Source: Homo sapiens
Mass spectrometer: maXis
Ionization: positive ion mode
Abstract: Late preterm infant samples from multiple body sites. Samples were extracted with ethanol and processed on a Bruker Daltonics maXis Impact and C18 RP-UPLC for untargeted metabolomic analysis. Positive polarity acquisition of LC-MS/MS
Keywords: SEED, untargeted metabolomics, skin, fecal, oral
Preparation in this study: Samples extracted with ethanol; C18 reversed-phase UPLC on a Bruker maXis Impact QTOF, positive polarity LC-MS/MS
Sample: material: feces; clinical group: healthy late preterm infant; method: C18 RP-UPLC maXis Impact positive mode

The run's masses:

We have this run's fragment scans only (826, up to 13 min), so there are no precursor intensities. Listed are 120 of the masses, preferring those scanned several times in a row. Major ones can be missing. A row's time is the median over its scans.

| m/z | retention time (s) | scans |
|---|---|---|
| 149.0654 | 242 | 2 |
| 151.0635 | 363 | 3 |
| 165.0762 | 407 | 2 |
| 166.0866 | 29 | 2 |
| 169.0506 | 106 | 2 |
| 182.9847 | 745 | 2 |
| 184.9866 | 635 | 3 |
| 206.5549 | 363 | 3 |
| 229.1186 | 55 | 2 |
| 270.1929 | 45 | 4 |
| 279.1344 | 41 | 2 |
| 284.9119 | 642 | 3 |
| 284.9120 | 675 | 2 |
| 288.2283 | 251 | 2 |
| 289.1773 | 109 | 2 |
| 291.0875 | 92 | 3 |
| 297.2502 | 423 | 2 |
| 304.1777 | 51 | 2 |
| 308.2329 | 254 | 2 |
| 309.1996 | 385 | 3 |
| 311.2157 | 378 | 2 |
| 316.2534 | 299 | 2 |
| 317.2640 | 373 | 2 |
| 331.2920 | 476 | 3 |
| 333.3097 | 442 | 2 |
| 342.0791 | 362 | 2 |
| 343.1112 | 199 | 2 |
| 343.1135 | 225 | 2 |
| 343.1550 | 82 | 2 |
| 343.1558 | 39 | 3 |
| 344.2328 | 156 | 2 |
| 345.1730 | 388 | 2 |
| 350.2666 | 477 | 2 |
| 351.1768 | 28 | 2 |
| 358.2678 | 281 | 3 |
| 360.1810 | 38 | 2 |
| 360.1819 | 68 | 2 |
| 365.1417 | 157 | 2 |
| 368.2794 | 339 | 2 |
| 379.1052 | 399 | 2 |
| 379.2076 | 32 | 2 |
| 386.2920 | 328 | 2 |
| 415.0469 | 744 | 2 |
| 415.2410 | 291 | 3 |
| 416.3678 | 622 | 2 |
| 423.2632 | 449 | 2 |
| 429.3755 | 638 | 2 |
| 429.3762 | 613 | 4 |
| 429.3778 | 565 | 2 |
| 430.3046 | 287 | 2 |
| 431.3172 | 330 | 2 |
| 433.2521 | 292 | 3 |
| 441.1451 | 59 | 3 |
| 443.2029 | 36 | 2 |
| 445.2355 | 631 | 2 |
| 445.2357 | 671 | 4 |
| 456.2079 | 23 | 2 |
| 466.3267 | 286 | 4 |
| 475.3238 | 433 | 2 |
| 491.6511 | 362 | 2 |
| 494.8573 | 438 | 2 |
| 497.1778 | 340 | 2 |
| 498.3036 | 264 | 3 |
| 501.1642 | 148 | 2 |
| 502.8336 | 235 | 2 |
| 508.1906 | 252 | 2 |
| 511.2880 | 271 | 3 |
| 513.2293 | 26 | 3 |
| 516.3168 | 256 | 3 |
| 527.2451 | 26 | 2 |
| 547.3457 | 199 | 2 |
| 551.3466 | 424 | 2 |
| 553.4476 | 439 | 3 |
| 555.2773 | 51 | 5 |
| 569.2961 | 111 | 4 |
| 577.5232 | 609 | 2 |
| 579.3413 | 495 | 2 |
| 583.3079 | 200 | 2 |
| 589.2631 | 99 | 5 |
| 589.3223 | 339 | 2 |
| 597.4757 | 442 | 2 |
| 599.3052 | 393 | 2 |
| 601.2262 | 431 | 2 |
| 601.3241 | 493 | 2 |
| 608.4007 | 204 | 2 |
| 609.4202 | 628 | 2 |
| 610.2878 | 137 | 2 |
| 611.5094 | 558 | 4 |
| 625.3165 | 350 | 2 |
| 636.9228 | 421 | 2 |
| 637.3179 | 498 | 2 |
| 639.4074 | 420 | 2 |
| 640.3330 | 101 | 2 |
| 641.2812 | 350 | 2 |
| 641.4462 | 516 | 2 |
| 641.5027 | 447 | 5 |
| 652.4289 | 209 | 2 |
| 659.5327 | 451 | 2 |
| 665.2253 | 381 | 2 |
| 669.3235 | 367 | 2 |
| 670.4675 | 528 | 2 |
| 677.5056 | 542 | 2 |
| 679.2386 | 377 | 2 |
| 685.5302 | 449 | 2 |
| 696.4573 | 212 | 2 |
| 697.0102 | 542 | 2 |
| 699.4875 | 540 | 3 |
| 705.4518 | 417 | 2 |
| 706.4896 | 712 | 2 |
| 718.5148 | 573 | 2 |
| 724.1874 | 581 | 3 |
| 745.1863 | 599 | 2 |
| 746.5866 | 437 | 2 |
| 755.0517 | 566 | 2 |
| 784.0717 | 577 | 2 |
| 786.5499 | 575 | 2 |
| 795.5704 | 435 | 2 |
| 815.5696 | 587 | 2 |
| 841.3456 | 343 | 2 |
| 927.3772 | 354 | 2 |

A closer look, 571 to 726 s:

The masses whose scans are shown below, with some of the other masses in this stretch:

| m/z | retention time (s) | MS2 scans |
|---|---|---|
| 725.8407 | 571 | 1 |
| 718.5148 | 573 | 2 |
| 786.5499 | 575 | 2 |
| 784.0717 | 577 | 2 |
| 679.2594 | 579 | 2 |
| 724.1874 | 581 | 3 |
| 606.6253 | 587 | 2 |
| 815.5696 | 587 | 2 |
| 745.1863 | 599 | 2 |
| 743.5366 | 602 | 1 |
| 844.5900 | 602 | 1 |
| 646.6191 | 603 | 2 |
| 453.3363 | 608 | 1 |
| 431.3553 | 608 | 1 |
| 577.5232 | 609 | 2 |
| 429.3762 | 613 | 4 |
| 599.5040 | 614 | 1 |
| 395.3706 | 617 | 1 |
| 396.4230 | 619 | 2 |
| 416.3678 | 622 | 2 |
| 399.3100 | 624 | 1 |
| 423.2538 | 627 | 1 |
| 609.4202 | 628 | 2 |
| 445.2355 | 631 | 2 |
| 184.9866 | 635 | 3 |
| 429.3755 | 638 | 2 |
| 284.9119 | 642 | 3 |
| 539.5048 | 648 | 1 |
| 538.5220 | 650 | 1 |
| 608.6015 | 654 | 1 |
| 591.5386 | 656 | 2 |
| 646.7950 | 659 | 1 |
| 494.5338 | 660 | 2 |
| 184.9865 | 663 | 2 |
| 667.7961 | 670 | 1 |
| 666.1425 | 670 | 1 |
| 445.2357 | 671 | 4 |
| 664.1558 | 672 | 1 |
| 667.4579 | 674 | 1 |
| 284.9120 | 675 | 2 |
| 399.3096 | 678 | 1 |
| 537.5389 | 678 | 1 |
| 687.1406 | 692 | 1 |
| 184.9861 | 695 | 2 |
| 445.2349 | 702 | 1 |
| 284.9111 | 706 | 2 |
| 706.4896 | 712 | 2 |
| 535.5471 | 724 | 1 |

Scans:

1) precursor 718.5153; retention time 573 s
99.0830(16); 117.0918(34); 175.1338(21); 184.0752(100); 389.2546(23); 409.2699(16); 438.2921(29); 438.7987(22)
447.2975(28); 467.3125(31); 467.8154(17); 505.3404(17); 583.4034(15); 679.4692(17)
Best ion formula, uncertain: C42H73NO6P+. This ion alone may not settle the call.
Fragment ions: m/z 117.0918 C6H13O2+ | m/z 175.1338 C9H19O3+ | m/z 409.2699 C20H42O6P+

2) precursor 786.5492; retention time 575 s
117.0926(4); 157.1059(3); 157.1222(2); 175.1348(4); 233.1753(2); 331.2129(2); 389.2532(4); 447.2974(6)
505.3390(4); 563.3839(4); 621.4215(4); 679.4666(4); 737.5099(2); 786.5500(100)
Best ion formula, uncertain: C44H78NNaO7P+. This ion alone may not settle the call.
Fragment ions: m/z 117.0926 C6H13O2+ | m/z 157.1222 C9H17O2+ | m/z 175.1348 C9H19O3+ | m/z 233.1753 C12H25O4+ | m/z 786.5500 C44H78NNaO7P+ precursor

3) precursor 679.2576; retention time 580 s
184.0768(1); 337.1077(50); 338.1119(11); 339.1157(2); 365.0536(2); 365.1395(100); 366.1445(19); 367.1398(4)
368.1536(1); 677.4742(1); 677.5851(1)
Ranked ion formulas (unconfirmed): C33H43O15+, score 0.36. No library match.

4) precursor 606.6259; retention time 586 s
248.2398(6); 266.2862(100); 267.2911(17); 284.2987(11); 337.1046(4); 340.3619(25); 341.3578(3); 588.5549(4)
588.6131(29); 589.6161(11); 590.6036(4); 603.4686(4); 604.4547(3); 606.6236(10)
Ion C40H80NO2+, likely [M+H]+ of C40H79NO2; structure open.
Fragment ions: m/z 248.2398 C17H30N+ | m/z 266.2862 C18H36N+ | m/z 284.2987 C18H38NO+ | m/z 340.3619 C22H46NO+ | m/z 588.6131 C40H78NO+ (H2O lost) | m/z 606.6236 C40H80NO2+ precursor

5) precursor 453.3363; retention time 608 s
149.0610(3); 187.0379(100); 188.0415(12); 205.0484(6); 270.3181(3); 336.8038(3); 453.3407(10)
Best ion formula, uncertain: C28H46NaO3+.
Structure candidates for C28H46O3 [M+Na]+, most likely first: Cc1c(O)cc2c(c1C=O)OC(C)(CCCC(C)CCCC(C)CCCC(C)C)CC2: 11% | Cc1cc(O)c(C=O)c2c1OC(C)(CCCC(C)CCCC(C)CCCC(C)C)CC2: 10% | CC(=O)c1c(O)ccc2c1OC(C)(CCCC(C)CCCC(C)CCCC(C)C)CC2: 6% | CC(=O)c1cc2c(cc1O)OC(C)(CCCC(C)CCCC(C)CCCC(C)C)CC2: 4% | other: 69%

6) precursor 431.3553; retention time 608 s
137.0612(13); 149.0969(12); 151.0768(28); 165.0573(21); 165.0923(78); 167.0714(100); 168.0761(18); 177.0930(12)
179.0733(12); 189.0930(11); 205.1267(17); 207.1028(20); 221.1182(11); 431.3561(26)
Best ion formula, uncertain: C28H47O3+. A better scan would help confirm this.
Fragment ions: m/z 137.0612 C8H9O2+ | m/z 149.0969 C10H13O+ | m/z 151.0768 C9H11O2+ | m/z 165.0573 C9H9O3+ | m/z 165.0923 C10H13O2+ | m/z 167.0714 C9H11O3+ | m/z 177.0930 C11H13O2+ | m/z 179.0733 C10H11O3+ | m/z 189.0930 C12H13O2+ | m/z 207.1028 C12H15O3+ | m/z 221.1182 C13H17O3+ | m/z 431.3561 C28H47O3+ precursor
Structure candidates for C28H46O3 [M+H]+, most likely first: CC1=C(C)C2=C(CCC(C)(CCCC(C)CCCC(C)CCCC(C)C)O2)C(=O)C1=O: 7% | CC(=CCC1=C(O)C(C)=C(C)C(=O)C1=O)CCCC(C)CCCC(C)CCCC(C)C: 4% | Cc1c(O)cc2c(c1C)OC(C)(CCCC(C)CCCC(C)CCCC(C)C)CC2=O: 3% | other: 86%

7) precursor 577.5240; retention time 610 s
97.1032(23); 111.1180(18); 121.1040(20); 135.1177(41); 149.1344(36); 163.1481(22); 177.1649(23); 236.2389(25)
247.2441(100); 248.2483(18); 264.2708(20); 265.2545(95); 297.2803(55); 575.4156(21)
The ion is C37H69O4+. Class: Fatty Acyls.
Fragment ions: m/z 97.1032 C7H13+ | m/z 111.1180 C8H15+ | m/z 135.1177 C10H15+ | m/z 149.1344 C11H17+ | m/z 163.1481 C12H19+ | m/z 177.1649 C13H21+ | m/z 247.2441 C18H31+ | m/z 265.2545 C18H33O+ | m/z 297.2803 C19H37O2+

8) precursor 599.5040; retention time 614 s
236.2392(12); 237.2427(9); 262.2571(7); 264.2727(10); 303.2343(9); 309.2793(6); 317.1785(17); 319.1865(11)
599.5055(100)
The ion is C37H68NaO4+. This ion alone may not settle the call.

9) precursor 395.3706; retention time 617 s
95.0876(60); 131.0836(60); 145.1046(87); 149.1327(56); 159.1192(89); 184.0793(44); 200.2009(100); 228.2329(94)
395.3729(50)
Best ion formula, uncertain: C29H47+. A better scan would help confirm this. Much of the strong signal is not assigned to this ion.

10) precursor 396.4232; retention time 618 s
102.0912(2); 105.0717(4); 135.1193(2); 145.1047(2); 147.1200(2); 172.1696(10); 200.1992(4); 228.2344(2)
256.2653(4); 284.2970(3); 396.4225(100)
Best ion formula, uncertain: C26H54NO+. A better scan would help confirm this.
Fragment ions: m/z 102.0912 C5H12NO+ | m/z 135.1193 C10H15+ | m/z 172.1696 C10H22NO+ | m/z 228.2344 C14H30NO+ | m/z 256.2653 C16H34NO+ | m/z 284.2970 C18H38NO+ | m/z 396.4225 C26H54NO+ precursor
Structure candidates for C26H53NO [M+H]+, most likely first: N-octadecyloctanamide, CCCCCCCCCCCCCCCCCCNC(=O)CCCCCCC: 23% | 2,3-dimethyl-N-octadecylhexanamide, CCCCCCCCCCCCCCCCCCNC(=O)C(C)C(C)CCC: 12% | 2-ethyl-N-octadecylhexanamide, CCCCCCCCCCCCCCCCCCNC(=O)C(CC)CCCC: 4% | other: 61%

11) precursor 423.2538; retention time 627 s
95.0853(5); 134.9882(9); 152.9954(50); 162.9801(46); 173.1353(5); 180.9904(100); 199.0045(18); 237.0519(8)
Ion C20H40O7P+, likely [M+H]+ of C20H39O7P; structure open. A better scan would help confirm this.
Fragment ions: m/z 95.0853 C7H11+ | m/z 152.9954 C3H6O5P+ | m/z 162.9801 C4H4O5P+ | m/z 173.1353 C13H17+ | m/z 180.9904 C4H6O6P+ | m/z 237.0519 C8H14O6P+
Structure candidates for C20H39O7P [M+H]+, most likely first: dibutyl 2-dibutoxyphosphorylbutanedioate, CCCCOC(=O)CC(C(=O)OCCCC)P(=O)(OCCCC)OCCCC: 26% | (1,4-dioctoxy-1,4-dioxobutan-2-yl)phosphonic acid, CCCCCCCCOC(=O)CC(C(=O)OCCCCCCCC)P(=O)(O)O: 10% | other: 64%

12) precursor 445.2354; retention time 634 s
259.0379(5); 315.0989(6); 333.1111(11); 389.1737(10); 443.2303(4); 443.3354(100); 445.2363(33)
Elutes with scan 11, and together they fit one molecule, C20H39O7P, as [M+H]+ there and [M+Na]+ here. So this ion is probably C20H39NaO7P+.

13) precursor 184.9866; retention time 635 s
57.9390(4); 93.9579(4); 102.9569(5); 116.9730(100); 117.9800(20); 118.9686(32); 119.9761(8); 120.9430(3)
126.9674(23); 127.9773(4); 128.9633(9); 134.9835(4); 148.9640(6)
Likely inorganic or metal-containing ion.

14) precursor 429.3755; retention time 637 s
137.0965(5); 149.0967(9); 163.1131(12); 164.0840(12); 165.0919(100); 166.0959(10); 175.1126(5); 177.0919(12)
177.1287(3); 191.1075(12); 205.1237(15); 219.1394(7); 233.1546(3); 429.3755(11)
Ion C29H49O2+, likely [M+H]+ of C29H48O2; structure open. Class: Prenol lipids.
Fragment ions: m/z 137.0965 C9H13O+ | m/z 149.0967 C10H13O+ | m/z 163.1131 C11H15O+ | m/z 165.0919 C10H13O2+ | m/z 175.1126 C12H15O+ | m/z 177.0919 C11H13O2+ | m/z 191.1075 C12H15O2+ | m/z 205.1237 C13H17O2+ | m/z 219.1394 C14H19O2+ | m/z 429.3755 C29H49O2+ precursor

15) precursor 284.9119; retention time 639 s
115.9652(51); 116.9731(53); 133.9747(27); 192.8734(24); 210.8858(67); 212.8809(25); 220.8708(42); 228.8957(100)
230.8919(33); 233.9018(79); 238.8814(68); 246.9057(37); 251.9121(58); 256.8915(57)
Likely inorganic or metal-containing ion.

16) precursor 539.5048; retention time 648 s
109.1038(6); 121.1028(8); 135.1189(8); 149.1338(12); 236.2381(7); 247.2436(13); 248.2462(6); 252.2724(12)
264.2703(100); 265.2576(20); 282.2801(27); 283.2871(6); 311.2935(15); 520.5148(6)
Best ion formula, uncertain: C34H67O4+. A better scan would help confirm this. Much of the strong signal is not assigned to this ion.

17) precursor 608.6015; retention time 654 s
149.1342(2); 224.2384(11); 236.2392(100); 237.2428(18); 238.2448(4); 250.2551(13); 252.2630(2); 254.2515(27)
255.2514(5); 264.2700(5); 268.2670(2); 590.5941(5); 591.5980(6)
Tentatively the lipid Cer 39:1;O2 (C39H77NO3, [M+H]+).
Fragment ions: m/z 224.2384 C15H30N+ | m/z 236.2392 C16H30N+ | m/z 250.2551 C17H32N+ | m/z 254.2515 C16H32NO+ | m/z 264.2700 C18H34N+ | m/z 590.5941 C39H76NO2+ (H2O lost)

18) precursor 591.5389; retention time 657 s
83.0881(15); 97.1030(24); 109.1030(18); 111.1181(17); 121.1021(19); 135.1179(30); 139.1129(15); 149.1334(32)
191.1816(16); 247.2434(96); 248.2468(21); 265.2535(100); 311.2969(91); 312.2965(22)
The ion is C38H71O4+.
Fragment ions: m/z 97.1030 C7H13+ | m/z 109.1030 C8H13+ | m/z 111.1181 C8H15+ | m/z 121.1021 C9H13+ | m/z 135.1179 C10H15+ | m/z 139.1129 C9H15O+ | m/z 149.1334 C11H17+ | m/z 191.1816 C14H23+ | m/z 247.2434 C18H31+ | m/z 265.2535 C18H33O+ | m/z 311.2969 C20H39O2+

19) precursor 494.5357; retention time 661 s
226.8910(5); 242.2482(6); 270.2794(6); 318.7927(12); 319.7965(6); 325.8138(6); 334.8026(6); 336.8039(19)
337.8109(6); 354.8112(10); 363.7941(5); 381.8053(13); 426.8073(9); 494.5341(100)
Likely inorganic or metal-containing ion.

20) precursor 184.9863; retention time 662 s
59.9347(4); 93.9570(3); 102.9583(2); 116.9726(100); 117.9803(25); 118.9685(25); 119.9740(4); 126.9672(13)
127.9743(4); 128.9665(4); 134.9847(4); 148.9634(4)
Likely inorganic or metal-containing ion.

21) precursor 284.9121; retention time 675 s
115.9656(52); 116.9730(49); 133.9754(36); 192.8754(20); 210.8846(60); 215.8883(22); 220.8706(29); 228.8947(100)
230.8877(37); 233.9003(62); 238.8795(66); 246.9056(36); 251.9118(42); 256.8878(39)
Likely inorganic or metal-containing ion.

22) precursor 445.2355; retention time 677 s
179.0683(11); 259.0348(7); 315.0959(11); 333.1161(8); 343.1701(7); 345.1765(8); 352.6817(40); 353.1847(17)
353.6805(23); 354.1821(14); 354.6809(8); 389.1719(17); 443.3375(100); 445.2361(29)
Best ion formula, uncertain: C20H39NaO7P+. A better scan would help confirm this. Much of the strong signal is not assigned to this ion.

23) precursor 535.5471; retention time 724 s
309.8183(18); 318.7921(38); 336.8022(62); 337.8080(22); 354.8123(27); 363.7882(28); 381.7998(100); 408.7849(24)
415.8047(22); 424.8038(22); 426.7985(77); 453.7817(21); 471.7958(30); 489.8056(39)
Likely inorganic or metal-containing ion.

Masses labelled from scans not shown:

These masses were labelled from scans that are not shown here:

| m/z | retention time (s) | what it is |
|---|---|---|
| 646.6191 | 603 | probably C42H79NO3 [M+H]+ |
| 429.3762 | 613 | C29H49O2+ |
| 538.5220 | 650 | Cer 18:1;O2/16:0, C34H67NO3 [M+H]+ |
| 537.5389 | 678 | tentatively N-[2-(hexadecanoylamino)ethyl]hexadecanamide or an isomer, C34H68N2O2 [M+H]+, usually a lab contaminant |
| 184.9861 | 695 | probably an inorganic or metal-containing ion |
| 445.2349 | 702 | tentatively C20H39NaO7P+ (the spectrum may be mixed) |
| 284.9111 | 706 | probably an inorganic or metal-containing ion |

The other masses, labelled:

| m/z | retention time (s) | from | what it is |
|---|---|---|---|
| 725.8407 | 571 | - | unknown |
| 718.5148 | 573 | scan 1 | tentatively C42H73NO6P+ |
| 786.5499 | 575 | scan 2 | tentatively C44H78NNaO7P+ |
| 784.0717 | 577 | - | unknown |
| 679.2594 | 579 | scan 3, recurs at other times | unknown (perhaps background, or a peak's tail) |
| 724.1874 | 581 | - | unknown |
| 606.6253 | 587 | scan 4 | probably C40H79NO2 [M+H]+ |
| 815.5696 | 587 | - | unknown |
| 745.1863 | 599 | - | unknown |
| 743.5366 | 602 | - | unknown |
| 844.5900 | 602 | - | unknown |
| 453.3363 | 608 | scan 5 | tentatively C28H46NaO3+ |
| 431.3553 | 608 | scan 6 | tentatively C28H47O3+ |
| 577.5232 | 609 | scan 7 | C37H69O4+ |
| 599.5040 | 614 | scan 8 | probably C37H68NaO4+ |
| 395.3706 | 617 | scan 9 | tentatively C29H47+ (the spectrum may be mixed) |
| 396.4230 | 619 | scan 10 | tentatively C26H54NO+ |
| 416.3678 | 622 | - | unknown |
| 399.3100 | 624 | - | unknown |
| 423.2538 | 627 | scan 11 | probably C20H39O7P [M+H]+ |
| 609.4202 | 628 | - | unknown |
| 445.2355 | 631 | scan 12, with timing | probably [M+Na]+ of the molecule that gives 423.2538 (C20H39O7P) |
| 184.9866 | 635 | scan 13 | probably an inorganic or metal-containing ion |
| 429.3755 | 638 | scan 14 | probably C29H48O2 [M+H]+ |
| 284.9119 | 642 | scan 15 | probably an inorganic or metal-containing ion |
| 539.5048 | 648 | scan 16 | tentatively C34H67O4+ (the spectrum may be mixed) |
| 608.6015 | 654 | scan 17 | tentatively Cer 39:1;O2, C39H77NO3 [M+H]+ |
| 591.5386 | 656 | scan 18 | C38H71O4+ |
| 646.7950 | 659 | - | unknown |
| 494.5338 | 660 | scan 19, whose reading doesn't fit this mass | unknown |
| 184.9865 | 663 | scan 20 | probably an inorganic or metal-containing ion |
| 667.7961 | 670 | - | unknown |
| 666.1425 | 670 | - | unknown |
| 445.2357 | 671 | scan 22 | tentatively C20H39NaO7P+ (the spectrum may be mixed) |
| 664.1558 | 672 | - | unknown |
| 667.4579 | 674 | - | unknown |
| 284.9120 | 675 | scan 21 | probably an inorganic or metal-containing ion |
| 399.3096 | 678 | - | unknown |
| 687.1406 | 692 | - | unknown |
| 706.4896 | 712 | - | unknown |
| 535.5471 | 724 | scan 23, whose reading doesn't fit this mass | unknown |

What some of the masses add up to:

- At 627 s, 2 masses probably come from one molecule, C20H39O7P: 423.2538 [M+H]+ and 445.2355 [M+Na]+.